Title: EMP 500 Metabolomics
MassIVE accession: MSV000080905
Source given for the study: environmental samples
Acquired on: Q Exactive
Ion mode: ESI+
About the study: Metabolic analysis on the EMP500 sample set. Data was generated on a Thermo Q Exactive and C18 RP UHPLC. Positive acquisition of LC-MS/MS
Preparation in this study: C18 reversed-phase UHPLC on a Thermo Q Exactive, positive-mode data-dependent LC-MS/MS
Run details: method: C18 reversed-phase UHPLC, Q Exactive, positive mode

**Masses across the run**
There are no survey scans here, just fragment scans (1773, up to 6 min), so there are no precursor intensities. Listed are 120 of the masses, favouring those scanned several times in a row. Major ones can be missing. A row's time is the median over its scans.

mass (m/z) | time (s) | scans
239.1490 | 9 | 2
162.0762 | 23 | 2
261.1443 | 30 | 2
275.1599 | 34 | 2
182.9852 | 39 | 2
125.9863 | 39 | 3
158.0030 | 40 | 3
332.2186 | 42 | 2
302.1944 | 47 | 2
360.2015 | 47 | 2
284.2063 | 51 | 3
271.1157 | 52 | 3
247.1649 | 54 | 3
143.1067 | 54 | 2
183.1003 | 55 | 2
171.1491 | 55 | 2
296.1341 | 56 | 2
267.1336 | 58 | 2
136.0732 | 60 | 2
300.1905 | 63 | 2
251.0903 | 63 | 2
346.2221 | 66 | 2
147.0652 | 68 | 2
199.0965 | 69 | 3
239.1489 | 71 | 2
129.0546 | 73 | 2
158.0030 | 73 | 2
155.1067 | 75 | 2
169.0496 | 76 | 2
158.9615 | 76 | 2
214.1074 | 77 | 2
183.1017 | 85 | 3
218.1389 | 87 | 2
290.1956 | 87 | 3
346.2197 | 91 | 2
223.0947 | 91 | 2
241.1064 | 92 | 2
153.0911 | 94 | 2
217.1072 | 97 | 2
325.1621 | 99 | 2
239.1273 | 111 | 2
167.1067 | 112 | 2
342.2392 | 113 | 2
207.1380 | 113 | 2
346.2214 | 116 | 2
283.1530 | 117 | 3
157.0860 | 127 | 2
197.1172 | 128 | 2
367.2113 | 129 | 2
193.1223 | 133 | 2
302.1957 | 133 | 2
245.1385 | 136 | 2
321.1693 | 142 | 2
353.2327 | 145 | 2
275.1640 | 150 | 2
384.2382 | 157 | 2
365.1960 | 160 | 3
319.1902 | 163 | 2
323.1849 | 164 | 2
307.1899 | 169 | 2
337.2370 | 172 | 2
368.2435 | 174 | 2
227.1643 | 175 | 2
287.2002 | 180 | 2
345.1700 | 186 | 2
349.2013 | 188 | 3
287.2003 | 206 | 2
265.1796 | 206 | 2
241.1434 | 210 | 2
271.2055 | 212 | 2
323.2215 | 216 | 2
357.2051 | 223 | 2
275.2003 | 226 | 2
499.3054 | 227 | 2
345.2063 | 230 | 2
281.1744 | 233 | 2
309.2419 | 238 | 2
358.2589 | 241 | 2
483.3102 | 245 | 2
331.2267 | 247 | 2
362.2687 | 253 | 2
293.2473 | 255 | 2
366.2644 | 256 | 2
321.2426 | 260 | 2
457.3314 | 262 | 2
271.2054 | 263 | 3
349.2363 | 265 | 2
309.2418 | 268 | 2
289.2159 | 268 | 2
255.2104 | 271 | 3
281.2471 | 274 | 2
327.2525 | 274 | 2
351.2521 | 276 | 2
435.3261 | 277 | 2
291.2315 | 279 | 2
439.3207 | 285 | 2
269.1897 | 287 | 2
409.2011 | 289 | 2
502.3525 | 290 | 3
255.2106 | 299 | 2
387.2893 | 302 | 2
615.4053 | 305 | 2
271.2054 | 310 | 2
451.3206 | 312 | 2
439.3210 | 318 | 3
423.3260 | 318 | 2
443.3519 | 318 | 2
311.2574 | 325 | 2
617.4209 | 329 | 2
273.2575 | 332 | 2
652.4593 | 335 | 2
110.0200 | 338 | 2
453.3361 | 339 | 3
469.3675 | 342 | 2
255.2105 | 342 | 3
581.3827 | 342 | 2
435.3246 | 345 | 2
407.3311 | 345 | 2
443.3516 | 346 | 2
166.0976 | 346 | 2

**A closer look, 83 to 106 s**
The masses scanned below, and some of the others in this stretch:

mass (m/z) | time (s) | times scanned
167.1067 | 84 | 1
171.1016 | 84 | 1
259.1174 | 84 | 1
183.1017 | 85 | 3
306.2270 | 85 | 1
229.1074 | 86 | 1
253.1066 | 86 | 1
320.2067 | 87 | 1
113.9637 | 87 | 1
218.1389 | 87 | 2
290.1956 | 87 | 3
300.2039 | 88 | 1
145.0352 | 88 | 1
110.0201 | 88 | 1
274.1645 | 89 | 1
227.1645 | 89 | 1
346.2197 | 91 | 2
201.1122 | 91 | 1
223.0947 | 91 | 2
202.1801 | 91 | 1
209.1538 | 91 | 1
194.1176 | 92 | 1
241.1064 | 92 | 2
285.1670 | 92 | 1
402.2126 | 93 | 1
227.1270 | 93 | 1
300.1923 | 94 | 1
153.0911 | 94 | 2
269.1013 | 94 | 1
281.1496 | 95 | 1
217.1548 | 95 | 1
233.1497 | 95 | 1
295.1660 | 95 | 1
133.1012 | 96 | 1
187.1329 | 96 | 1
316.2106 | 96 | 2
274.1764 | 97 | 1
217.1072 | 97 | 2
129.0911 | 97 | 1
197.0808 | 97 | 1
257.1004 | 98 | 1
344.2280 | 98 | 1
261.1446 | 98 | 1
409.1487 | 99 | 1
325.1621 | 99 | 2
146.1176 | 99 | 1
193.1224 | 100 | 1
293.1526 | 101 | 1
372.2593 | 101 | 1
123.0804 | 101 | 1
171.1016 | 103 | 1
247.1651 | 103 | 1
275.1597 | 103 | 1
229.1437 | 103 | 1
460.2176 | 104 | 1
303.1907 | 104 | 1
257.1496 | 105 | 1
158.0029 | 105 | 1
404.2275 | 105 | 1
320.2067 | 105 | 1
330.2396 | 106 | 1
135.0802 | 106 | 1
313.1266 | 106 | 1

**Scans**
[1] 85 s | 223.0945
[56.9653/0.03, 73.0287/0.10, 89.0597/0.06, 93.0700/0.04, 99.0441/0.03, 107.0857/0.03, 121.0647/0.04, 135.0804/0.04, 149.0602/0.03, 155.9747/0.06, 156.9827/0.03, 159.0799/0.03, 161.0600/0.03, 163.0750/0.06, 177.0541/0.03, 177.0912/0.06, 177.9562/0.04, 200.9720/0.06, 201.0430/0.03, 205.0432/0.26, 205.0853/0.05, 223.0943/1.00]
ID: The ion is C10H16NaO4+. This ion alone may not settle the call.

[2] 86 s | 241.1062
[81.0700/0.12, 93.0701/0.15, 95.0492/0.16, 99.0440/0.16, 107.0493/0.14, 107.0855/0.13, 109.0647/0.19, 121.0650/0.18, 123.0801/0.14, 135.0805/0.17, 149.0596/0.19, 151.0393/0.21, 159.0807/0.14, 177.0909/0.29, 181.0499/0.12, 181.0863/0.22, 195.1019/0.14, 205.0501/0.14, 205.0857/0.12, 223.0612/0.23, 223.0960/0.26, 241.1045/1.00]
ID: Neutral losses: H2O to 223.0960, C2H4O2 to 181.0863, CH2O2 + H2O to 177.0909, C5H8O4 to 109.0647. Fragments with one fitting formula: 135.0805 C9H11O+, 121.0650 C8H9O+, 109.0647 C7H9O+, 107.0855 C8H11+, 107.0493 C7H7O+, 95.0492 C6H7O+, 93.0701 C7H9+, 81.0700 C6H9+.

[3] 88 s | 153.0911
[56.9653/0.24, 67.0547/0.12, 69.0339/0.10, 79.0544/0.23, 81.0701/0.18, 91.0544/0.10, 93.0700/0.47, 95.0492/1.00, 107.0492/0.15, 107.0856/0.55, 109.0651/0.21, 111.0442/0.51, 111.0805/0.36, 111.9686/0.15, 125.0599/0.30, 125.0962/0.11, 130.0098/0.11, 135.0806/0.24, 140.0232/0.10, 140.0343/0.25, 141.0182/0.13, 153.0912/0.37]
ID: The ion is C9H13O2+.
Peak assignments:
67.0547 C5H7+ loss of C4H6O2
69.0339 C4H5O+ loss of C5H8O
79.0544 C6H7+ loss of C3H6O2
81.0701 C6H9+ loss of C3H4O2
91.0544 C7H7+ loss of C2H6O2
93.0700 C7H9+ loss of C2H4O2
95.0492 C6H7O+ loss of C3H6O
107.0492 C7H7O+ loss of C2H6O
107.0856 C8H11+ loss of CH2O2
109.0651 C7H9O+ loss of C2H4O
111.0442 C6H7O2+ loss of C3H6
111.0805 C7H11O+ loss of C2H2O
125.0599 C7H9O2+ loss of C2H4
125.0962 C8H13O+ loss of CO
135.0806 C9H11O+ loss of H2O
153.0912 precursor

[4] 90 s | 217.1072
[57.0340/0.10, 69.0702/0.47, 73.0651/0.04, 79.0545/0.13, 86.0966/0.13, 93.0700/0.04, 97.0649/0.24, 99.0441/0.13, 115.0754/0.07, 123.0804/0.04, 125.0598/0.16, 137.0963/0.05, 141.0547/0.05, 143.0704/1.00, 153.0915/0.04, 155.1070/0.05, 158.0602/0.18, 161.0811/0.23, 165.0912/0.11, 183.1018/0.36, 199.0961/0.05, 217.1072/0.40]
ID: Precursor ion composition C10H17O5+; no structure assigned.
Peak assignments:
57.0340 C3H5O+
69.0702 C5H9+
79.0545 C6H7+
93.0700 C7H9+
97.0649 C6H9O+
99.0441 C5H7O2+
115.0754 C6H11O2+
125.0598 C7H9O2+ loss of C3H8O3
137.0963 C9H13O+ loss of CH4O4
141.0547 C7H9O3+ loss of C3H8O2
143.0704 C7H11O3+ loss of C3H6O2
155.1070 C9H15O2+ loss of CH2O3
161.0811 C7H13O4+ loss of C3H4O
199.0961 C10H15O4+ loss of H2O
217.1072 precursor

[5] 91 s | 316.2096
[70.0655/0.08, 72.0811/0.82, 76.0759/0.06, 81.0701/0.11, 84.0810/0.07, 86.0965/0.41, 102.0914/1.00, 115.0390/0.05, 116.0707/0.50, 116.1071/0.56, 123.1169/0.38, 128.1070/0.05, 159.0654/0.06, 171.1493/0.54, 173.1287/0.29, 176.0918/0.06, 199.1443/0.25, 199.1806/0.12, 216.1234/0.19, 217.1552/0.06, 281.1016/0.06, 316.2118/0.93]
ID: Fragments with one fitting formula: 171.1493 C9H19N2O+, 116.1071 C6H14NO+, 116.0707 C5H10NO2+, 115.0390 C5H7O3+, 102.0914 C5H12NO+, 86.0965 C5H12N+, 84.0810 C5H10N+, 81.0701 C6H9+, 76.0759 C3H10NO+, 72.0811 C4H10N+, 70.0655 C4H8N+.

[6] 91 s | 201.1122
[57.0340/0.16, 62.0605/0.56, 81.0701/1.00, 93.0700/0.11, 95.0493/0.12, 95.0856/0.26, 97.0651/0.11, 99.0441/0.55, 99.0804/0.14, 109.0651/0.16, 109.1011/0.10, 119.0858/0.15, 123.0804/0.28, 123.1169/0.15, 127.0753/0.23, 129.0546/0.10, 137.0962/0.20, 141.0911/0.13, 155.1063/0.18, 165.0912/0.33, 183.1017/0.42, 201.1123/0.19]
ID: Ion C10H17O4+, likely [M+H]+ of C10H16O4; structure open.
Peak assignments:
57.0340 C3H5O+
81.0701 C6H9+
93.0700 C7H9+
95.0493 C6H7O+
95.0856 C7H11+
97.0651 C6H9O+
99.0441 C5H7O2+
99.0804 C6H11O+
109.0651 C7H9O+ loss of C3H8O3
109.1011 C8H13+ loss of C2H4O4
119.0858 C9H11+
123.0804 C8H11O+ loss of C2H6O3
127.0753 C7H11O2+ loss of C3H6O2
129.0546 C6H9O3+ loss of C4H8O
137.0962 C9H13O+ loss of CH2O2 + H2O
141.0911 C8H13O2+ loss of C2H4O2
155.1063 C9H15O2+ loss of CH2O2
165.0912 C10H13O2+ loss of 2 H2O
183.1017 C10H15O3+ loss of H2O
201.1123 precursor
Candidates for C10H16O4 [M+H]+, with the chance of each:
0.30 6,9-dioxo-decanoic acid, CC(=O)CCC(=O)CCCCC(=O)O
0.70 none of these

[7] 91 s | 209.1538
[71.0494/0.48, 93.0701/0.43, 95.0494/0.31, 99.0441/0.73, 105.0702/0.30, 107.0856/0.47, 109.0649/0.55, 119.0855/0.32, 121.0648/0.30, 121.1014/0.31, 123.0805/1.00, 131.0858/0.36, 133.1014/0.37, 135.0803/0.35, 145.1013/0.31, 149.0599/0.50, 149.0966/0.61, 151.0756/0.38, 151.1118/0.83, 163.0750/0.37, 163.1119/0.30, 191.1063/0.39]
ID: The ion is C13H21O2+.
Peak assignments:
71.0494 C4H7O+
93.0701 C7H9+
95.0494 C6H7O+
99.0441 C5H7O2+
105.0702 C8H9+
107.0856 C8H11+
109.0649 C7H9O+
119.0855 C9H11+ loss of C4H10O2
121.0648 C8H9O+ loss of C5H12O
123.0805 C8H11O+ loss of C5H10O
135.0803 C9H11O+ loss of C4H10O
151.0756 C9H11O2+ loss of C4H10
151.1118 C10H15O+ loss of C3H6O
163.1119 C11H15O+ loss of C2H6O

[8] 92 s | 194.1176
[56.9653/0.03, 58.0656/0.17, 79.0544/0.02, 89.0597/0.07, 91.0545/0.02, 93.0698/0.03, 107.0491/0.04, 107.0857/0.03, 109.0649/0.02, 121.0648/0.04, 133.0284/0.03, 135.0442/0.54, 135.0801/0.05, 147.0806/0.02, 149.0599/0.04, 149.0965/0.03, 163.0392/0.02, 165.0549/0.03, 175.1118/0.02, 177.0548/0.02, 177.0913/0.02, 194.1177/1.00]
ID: The ion is C11H16NO2+.
Peak assignments:
91.0545 C7H7+
93.0698 C7H9+
107.0491 C7H7O+ loss of C4H9NO
107.0857 C8H11+ loss of C3H5NO2
121.0648 C8H9O+ loss of C3H7NO
135.0442 C8H7O2+ loss of C3H9N
135.0801 C9H11O+ loss of C2H5NO
149.0599 C9H9O2+ loss of C2H7N
177.0913 C11H13O2+ loss of NH3
194.1177 precursor

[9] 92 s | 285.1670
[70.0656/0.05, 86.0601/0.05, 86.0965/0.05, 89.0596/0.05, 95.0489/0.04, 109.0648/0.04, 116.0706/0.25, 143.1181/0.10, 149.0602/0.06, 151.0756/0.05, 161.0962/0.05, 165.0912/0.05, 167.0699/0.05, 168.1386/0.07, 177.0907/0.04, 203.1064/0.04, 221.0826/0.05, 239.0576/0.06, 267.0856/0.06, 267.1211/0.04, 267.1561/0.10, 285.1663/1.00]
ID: Formula candidates: C11H21N6O3+, score 0.80. If right, neutral C11H20N6O3, [M+H]+. Under C11H21N6O3+: assigned ions: 267.1561 C11H19N6O2+, 143.1181 C7H15N2O+, 116.0706 C5H10NO2+, 109.0648 C7H9O+, 95.0489 C6H7O+, 86.0965 C5H12N+, 86.0601 C4H8NO+, 70.0656 C4H8N+. Neutral losses: H2O to 267.1561.

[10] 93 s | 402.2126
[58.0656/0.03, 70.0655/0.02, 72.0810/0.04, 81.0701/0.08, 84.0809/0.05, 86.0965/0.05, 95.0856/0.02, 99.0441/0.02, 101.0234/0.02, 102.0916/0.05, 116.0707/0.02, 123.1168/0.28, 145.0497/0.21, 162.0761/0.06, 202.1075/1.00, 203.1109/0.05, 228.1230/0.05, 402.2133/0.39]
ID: Ion C19H32NO8+, likely [M+H]+ of C19H31NO8; structure open. Class: Carboxylic acids and derivatives.
Peak assignments:
81.0701 C6H9+
84.0809 C5H10N+
86.0965 C5H12N+
102.0916 C5H12NO+
145.0497 C6H9O4+
162.0761 C6H12NO4+
202.1075 C9H16NO4+
228.1230 C11H18NO4+
402.2133 precursor
Candidates for C19H31NO8 [M+H]+, with the chance of each:
0.22 CC1(C)CC(OC(=O)CCC(=O)O)CC(C)(C)N1CCOC(=O)CCC(=O)O (in silico)
0.78 none of these

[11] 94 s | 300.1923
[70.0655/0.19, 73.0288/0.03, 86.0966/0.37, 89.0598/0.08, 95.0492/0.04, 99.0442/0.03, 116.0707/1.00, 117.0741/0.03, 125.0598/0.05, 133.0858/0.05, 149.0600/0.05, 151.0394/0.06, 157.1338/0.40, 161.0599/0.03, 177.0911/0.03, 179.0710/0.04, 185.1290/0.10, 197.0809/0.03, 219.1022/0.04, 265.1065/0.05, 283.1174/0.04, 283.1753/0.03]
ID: Ion C14H26N3O4+, likely [M+H]+ of C14H25N3O4; structure open. Class: Carboxylic acids and derivatives.
Peak assignments:
70.0655 C4H8N+
86.0966 C5H12N+
116.0707 C5H10NO2+
125.0598 C7H9O2+
149.0600 C9H9O2+
151.0394 C8H7O3+
157.1338 C8H17N2O+
185.1290 C9H17N2O2+
Candidates for C14H25N3O4 [M+H]+, with the chance of each:
0.11 Ala-Ile-Pro, CCC(C)C(NC(=O)C(C)N)C(=O)N1CCCC1C(=O)O
0.09 Ala-Leu-Pro, CC(C)CC(NC(=O)C(C)N)C(=O)N1CCCC1C(=O)O
0.80 none of these

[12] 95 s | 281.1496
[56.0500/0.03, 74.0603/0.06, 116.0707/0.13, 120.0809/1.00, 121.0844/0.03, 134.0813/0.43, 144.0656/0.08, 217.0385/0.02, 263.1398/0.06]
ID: Ion C14H21N2O4+, likely [M+H]+ of C14H20N2O4; structure open. Class: Carboxylic acids and derivatives.
Peak assignments:
74.0603 C3H8NO+
116.0707 C5H10NO2+
120.0809 C8H10N+
134.0813 C5H12NO3+
144.0656 C6H10NO3+
263.1398 C14H19N2O3+ loss of H2O
Candidates for C14H20N2O4 [M+H]+, with the chance of each:
0.21 COC(=O)C(NC(=O)C(N)Cc1ccccc1)C(C)O (in silico)
0.79 none of these

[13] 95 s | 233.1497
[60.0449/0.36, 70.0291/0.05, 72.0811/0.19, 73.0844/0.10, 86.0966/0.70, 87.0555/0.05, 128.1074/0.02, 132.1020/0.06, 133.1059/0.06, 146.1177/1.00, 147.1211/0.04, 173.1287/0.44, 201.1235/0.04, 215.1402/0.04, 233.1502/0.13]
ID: Level 3: related to the [M+H]+ ion of Ser-Ile, CCC(C)C(NC(=O)C(N)CO)C(=O)O, with +CH2 (+14.0157 Da). Formula C10H20N2O4, [M+H]+. Suggests one more CH2 (methylated form or homolog). Treat the relationship as a lead only.
Peak assignments:
60.0449 C2H6NO+
72.0811 C4H10N+
86.0966 C5H12N+
87.0555 C3H7N2O+
128.1074 C7H14NO+
132.1020 C6H14NO2+
146.1177 C7H16NO2+ loss of C3H5NO2
201.1235 C9H17N2O3+ loss of CH4O
215.1402 C10H19N2O3+ loss of H2O
233.1502 precursor

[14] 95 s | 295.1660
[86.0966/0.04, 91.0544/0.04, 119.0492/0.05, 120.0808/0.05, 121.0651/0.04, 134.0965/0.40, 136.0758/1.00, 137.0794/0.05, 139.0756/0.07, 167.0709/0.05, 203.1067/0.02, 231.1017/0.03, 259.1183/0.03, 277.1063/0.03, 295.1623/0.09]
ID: Formula C15H22N2O4, ion [M+H]+. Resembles H-Tyr-Leu-OH (CC(C)CC(NC(=O)C(N)Cc1ccc(O)cc1)C(=O)O) but not peak for peak; possibly an isomer. Alternative with the same formula: H-Tyr-Ile-OH (CCC(C)C(NC(=O)C(N)Cc1ccc(O)cc1)C(=O)O). Class: Carboxylic acids and derivatives.
Peak assignments:
86.0966 C5H12N+
91.0544 C7H7+
119.0492 C8H7O+
121.0651 C8H9O+
136.0758 C8H10NO+
295.1623 precursor

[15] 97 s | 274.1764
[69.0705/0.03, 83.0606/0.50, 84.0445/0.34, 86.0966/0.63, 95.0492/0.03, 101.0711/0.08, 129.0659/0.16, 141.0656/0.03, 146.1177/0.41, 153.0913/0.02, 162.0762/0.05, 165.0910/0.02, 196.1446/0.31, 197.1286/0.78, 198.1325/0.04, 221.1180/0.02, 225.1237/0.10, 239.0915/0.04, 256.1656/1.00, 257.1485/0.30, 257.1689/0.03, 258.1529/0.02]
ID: Ion C12H24N3O4+, likely [M+H]+ of C12H23N3O4; structure open. Class: Carboxylic acids and derivatives.
Peak assignments:
83.0606 C4H7N2+
84.0445 C4H6NO+
86.0966 C5H12N+
101.0711 C4H9N2O+
129.0659 C5H9N2O2+
146.1177 C7H16NO2+
162.0762 C6H12NO4+
196.1446 C10H18N3O+ loss of C2H6O3
197.1286 C10H17N2O2+ loss of C2H7NO2
225.1237 C11H17N2O3+
256.1656 C12H22N3O3+ loss of H2O
Candidates for C12H23N3O4 [M+H]+, with the chance of each:
0.18 COC(=O)C(CC(C)C)NC(=O)C(N)CCC(N)=O (in silico)
0.82 none of these

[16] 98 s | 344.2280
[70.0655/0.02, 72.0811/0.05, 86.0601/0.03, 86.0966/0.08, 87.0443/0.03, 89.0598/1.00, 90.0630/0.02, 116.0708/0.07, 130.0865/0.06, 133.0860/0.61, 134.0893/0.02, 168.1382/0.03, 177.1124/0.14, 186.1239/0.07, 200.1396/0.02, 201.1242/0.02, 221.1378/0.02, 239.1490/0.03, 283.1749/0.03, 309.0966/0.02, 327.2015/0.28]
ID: C14H30O8, seen as [M+NH4]+; assigned to heptaethylene glycol, OCCOCCOCCOCCOCCOCCOCCO. Class: Organooxygen compounds.
Peak assignments:
89.0598 C4H9O2+ from *CCOCCO
177.1124 C8H17O4+ from *CCOCCOCCOCCO
327.2015 C14H31O8+ loss of NH3
Candidates for C14H30O8 [M+NH4]+, with the chance of each:
0.94 heptaethylene glycol, OCCOCCOCCOCCOCCOCCOCCO
0.06 none of these

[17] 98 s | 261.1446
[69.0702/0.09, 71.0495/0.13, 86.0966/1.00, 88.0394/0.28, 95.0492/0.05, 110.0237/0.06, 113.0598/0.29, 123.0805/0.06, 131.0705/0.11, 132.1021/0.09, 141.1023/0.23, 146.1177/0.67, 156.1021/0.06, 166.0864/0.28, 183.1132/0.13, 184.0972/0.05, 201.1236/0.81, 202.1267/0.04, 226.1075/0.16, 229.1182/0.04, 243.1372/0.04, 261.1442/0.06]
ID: Level 3: related to the [M+H]+ ion of aspartylleucine, CC(C)CC(NC(=O)C(N)CC(=O)O)C(=O)O, with +CH2 (+14.0157 Da). Ion C11H21N2O5+, neutral C11H20N2O5. The formula is firmer than the structure.
Peak assignments:
69.0702 C5H9+
86.0966 C5H12N+
88.0394 C3H6NO2+
110.0237 C5H4NO2+
132.1021 C6H14NO2+
141.1023 C7H13N2O+
146.1177 C7H16NO2+
156.1021 C8H14NO2+
166.0864 C9H12NO2+
183.1132 C9H15N2O2+ loss of C2H6O3
184.0972 C9H14NO3+ loss of C2H7NO2
201.1236 C9H17N2O3+ loss of C2H4O2
226.1075 C11H16NO4+ loss of H2O + NH3
229.1182 C10H17N2O4+ loss of CH4O
261.1442 precursor

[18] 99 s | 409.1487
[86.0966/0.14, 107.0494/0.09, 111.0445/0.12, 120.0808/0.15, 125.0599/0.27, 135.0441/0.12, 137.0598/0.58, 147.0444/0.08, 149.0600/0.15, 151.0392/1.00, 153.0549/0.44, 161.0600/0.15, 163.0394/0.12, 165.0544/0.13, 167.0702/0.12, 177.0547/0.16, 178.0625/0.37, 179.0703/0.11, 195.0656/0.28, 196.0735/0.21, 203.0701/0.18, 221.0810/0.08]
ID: Fragments with one fitting formula: 153.0549 C8H9O3+, 125.0599 C7H9O2+, 120.0808 C8H10N+, 111.0445 C6H7O2+, 107.0494 C7H7O+, 86.0966 C5H12N+.

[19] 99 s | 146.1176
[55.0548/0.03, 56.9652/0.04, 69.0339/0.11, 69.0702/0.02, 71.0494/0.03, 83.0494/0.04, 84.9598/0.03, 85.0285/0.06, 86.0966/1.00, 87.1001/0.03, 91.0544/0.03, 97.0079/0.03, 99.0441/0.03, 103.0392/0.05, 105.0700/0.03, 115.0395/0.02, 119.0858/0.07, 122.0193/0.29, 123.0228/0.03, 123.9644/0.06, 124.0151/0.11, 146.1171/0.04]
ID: The ion is C7H16NO2+. May be an in-source fragment.
Peak assignments:
69.0339 C4H5O+
86.0966 C5H12N+ loss of C2H4O2
146.1171 precursor

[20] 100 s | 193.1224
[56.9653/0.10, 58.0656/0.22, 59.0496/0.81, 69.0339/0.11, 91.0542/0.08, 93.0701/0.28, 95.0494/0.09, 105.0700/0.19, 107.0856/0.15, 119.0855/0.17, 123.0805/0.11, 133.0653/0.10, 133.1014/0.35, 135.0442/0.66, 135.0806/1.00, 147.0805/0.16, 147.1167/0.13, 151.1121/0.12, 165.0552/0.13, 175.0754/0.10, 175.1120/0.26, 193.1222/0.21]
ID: The ion is C12H17O2+.
Peak assignments:
59.0496 C3H7O+
69.0339 C4H5O+
91.0542 C7H7+
93.0701 C7H9+
95.0494 C6H7O+ loss of C6H10O
105.0700 C8H9+ loss of C4H8O2
107.0856 C8H11+ loss of C4H6O2
119.0855 C9H11+ loss of C3H6O2
123.0805 C8H11O+ loss of C4H6O
133.0653 C9H9O+ loss of C3H8O
135.0442 C8H7O2+ loss of C4H10
135.0806 C9H11O+ loss of C3H6O
147.0805 C10H11O+ loss of C2H6O
151.1121 C10H15O+ loss of C2H2O
175.1120 C12H15O+ loss of H2O
193.1222 precursor

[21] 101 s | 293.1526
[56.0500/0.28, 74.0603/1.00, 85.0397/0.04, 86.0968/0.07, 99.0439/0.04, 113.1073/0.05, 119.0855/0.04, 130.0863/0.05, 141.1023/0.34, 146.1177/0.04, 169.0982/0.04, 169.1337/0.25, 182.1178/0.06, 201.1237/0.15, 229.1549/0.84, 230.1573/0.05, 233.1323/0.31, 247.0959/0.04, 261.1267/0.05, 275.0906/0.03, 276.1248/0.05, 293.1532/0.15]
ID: Ion C12H25N2O4S+, likely [M+H]+ of C12H24N2O4S; structure open. Class: Carboxylic acids and derivatives.
Peak assignments:
56.0500 C3H6N+
74.0603 C3H8NO+
85.0397 C3H5N2O+
86.0968 C5H12N+
99.0439 C5H7O2+
113.1073 C6H13N2+
130.0863 C6H12NO2+
141.1023 C7H13N2O+
146.1177 C7H16NO2+
169.1337 C9H17N2O+
182.1178 C10H16NO2+
201.1237 C9H17N2O3+ loss of C3H8OS
229.1549 C11H21N2O3+ loss of CH4OS
233.1323 C10H21N2O2S+ loss of C2H4O2
261.1267 C11H21N2O3S+ loss of CH4O
293.1532 precursor

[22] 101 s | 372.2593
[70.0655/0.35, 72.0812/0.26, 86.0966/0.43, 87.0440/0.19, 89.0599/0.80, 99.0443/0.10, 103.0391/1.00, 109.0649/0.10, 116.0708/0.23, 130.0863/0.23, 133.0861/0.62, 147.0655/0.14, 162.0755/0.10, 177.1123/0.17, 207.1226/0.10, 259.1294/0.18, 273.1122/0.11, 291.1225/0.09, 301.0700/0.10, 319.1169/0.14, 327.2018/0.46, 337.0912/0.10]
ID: The ion is C16H38NO8+. Class: Organooxygen compounds.
Peak assignments:
87.0440 C4H7O2+
89.0599 C4H9O2+
99.0443 C5H7O2+
103.0391 C4H7O3+
109.0649 C7H9O+
147.0655 C6H11O4+
162.0755 C6H12NO4+
177.1123 C8H17O4+
327.2018 C14H31O8+ loss of C2H7N

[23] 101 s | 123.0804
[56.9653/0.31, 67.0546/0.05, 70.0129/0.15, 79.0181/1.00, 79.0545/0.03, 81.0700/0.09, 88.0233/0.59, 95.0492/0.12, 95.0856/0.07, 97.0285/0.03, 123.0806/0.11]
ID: Ion C8H11O+, likely [M+H]+ of C8H10O; structure open.
Peak assignments:
67.0546 C5H7+ loss of C3H4O
79.0181 C5H3O+ loss of C3H8
81.0700 C6H9+ loss of C2H2O
95.0492 C6H7O+ loss of C2H4
95.0856 C7H11+ loss of CO
123.0806 precursor

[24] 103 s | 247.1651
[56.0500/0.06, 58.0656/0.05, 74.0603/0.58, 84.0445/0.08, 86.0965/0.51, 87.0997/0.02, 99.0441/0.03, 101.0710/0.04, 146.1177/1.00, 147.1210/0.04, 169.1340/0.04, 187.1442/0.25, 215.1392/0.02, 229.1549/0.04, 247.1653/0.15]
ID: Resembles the [M+H]+ spectrum of Thr-Ile (CCC(C)C(NC(=O)C(N)C(C)O)C(=O)O, m/z 233.1496); the precursor differs by +CH2. That gives C11H22N2O4 ([M+H]+). Reads as one more CH2 (methylated form or homolog). The formula is firmer than the structure.
Peak assignments:
56.0500 C3H6N+
58.0656 C3H8N+
74.0603 C3H8NO+
84.0445 C4H6NO+
86.0965 C5H12N+
101.0710 C4H9N2O+
146.1177 C7H16NO2+
169.1340 C9H17N2O+ loss of C2H6O3
187.1442 C9H19N2O2+ loss of C2H4O2
215.1392 C10H19N2O3+ loss of CH4O
229.1549 C11H21N2O3+ loss of H2O
247.1653 precursor

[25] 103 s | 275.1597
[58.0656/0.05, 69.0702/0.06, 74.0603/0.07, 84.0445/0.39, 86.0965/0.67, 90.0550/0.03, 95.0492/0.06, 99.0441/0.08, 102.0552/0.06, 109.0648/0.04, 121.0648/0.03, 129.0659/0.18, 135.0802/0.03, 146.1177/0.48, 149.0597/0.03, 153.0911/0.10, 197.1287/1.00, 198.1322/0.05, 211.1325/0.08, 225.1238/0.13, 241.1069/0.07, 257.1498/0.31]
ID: Ion C12H23N2O5+, likely [M+H]+ of C12H22N2O5; structure open. Class: Carboxylic acids and derivatives.
Peak assignments:
58.0656 C3H8N+
69.0702 C5H9+
74.0603 C3H8NO+
84.0445 C4H6NO+
86.0965 C5H12N+
95.0492 C6H7O+
99.0441 C5H7O2+
102.0552 C4H8NO2+
129.0659 C5H9N2O2+
146.1177 C7H16NO2+
153.0911 C9H13O2+
197.1287 C10H17N2O2+ loss of C2H6O3
225.1238 C11H17N2O3+
257.1498 C12H21N2O4+ loss of H2O
Candidates for C12H22N2O5 [M+H]+, with the chance of each:
0.18 COC(=O)C(CC(C)C)NC(=O)C(N)CCC(=O)O (in silico)
0.82 none of these

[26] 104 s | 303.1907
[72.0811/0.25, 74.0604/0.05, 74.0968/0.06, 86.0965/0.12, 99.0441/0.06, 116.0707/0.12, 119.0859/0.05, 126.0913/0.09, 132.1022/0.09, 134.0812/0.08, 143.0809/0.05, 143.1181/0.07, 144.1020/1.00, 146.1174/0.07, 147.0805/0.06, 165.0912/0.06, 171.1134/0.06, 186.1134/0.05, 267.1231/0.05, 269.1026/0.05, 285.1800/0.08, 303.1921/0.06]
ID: Best ion formula, uncertain: C14H27N2O5+. Class: Carboxylic acids and derivatives.
Peak assignments:
72.0811 C4H10N+
74.0604 C3H8NO+
74.0968 C4H12N+
86.0965 C5H12N+
99.0441 C5H7O2+
116.0707 C5H10NO2+
119.0859 C9H11+
126.0913 C7H12NO+
132.1022 C6H14NO2+
134.0812 C5H12NO3+
143.0809 C6H11N2O2+
143.1181 C7H15N2O+
144.1020 C7H14NO2+
146.1174 C7H16NO2+
147.0805 C10H11O+
165.0912 C10H13O2+
171.1134 C8H15N2O2+
186.1134 C9H16NO3+
285.1800 C14H25N2O4+ loss of H2O
303.1921 precursor

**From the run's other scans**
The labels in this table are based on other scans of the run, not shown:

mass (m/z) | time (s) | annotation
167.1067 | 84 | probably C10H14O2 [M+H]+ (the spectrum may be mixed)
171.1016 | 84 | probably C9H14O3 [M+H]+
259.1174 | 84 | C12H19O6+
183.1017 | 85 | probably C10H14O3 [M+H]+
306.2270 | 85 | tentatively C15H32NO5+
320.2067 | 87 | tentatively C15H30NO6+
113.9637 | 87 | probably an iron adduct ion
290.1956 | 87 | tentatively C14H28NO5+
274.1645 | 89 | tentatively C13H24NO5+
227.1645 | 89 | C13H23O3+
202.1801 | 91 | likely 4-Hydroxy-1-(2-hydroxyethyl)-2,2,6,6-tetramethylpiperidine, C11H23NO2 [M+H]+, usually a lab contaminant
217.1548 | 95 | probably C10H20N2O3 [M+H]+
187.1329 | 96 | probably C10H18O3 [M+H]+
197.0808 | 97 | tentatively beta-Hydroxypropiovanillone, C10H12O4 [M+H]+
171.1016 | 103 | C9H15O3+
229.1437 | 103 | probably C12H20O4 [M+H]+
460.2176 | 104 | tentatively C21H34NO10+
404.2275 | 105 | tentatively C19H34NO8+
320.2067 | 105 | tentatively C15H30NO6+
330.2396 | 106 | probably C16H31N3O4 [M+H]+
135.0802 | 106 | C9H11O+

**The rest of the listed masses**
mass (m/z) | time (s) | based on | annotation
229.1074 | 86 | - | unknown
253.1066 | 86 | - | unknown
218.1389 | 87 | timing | probably [M+NH4]+ of the molecule that gives 201.1122 (C10H16O4)
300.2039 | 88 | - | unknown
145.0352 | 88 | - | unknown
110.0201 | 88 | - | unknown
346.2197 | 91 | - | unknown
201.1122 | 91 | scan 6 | probably C10H16O4 [M+H]+
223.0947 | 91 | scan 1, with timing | probably [M+Na]+ of the molecule that gives 201.1122 (C10H16O4)
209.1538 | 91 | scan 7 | C13H21O2+
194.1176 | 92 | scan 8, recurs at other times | C11H16NO2+ (perhaps background, or a peak's tail)
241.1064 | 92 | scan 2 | unknown
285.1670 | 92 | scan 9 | unknown
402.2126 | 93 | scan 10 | probably C19H31NO8 [M+H]+
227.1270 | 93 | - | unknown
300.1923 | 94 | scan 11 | probably C14H25N3O4 [M+H]+
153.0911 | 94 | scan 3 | C9H13O2+
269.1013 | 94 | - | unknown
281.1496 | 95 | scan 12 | probably C14H20N2O4 [M+H]+
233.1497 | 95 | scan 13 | probably C10H20N2O4 [M+H]+
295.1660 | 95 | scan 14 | tentatively H-Tyr-Leu-OH or an isomer, C15H22N2O4 [M+H]+
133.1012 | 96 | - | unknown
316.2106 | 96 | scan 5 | unknown
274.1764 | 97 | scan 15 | probably C12H23N3O4 [M+H]+
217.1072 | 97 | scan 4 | C10H17O5+
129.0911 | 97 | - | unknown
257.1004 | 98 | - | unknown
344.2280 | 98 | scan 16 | heptaethylene glycol, C14H30O8 [M+NH4]+, usually a lab contaminant
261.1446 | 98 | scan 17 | probably C11H20N2O5 [M+H]+
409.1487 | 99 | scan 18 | unknown
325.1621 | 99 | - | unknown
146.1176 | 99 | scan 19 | C7H16NO2+
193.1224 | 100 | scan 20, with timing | probably [M+H-2H2O]+ of the molecule that gives 229.1437 (C12H20O4)
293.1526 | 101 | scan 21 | probably C12H24N2O4S [M+H]+
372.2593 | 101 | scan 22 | C16H38NO8+
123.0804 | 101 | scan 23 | probably C8H10O [M+H]+
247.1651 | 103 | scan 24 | probably C11H22N2O4 [M+H]+
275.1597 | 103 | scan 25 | probably C12H22N2O5 [M+H]+
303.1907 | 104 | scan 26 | tentatively C14H27N2O5+
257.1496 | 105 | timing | probably [M+H-H2O]+ of the molecule that gives 275.1597 (C12H22N2O5)
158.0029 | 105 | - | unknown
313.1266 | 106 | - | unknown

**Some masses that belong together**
- At 91 s, 3 masses probably come from one molecule, C10H16O4: 201.1122 [M+H]+, 223.0947 [M+Na]+ and 218.1389 [M+NH4]+.
- At 103 s, 2 masses probably come from one molecule, C12H22N2O5: 275.1597 [M+H]+ and 257.1496 [M+H-H2O]+.
- At 103 s, 2 masses probably come from one molecule, C12H20O4: 229.1437 [M+H]+ and 193.1224 [M+H-2H2O]+.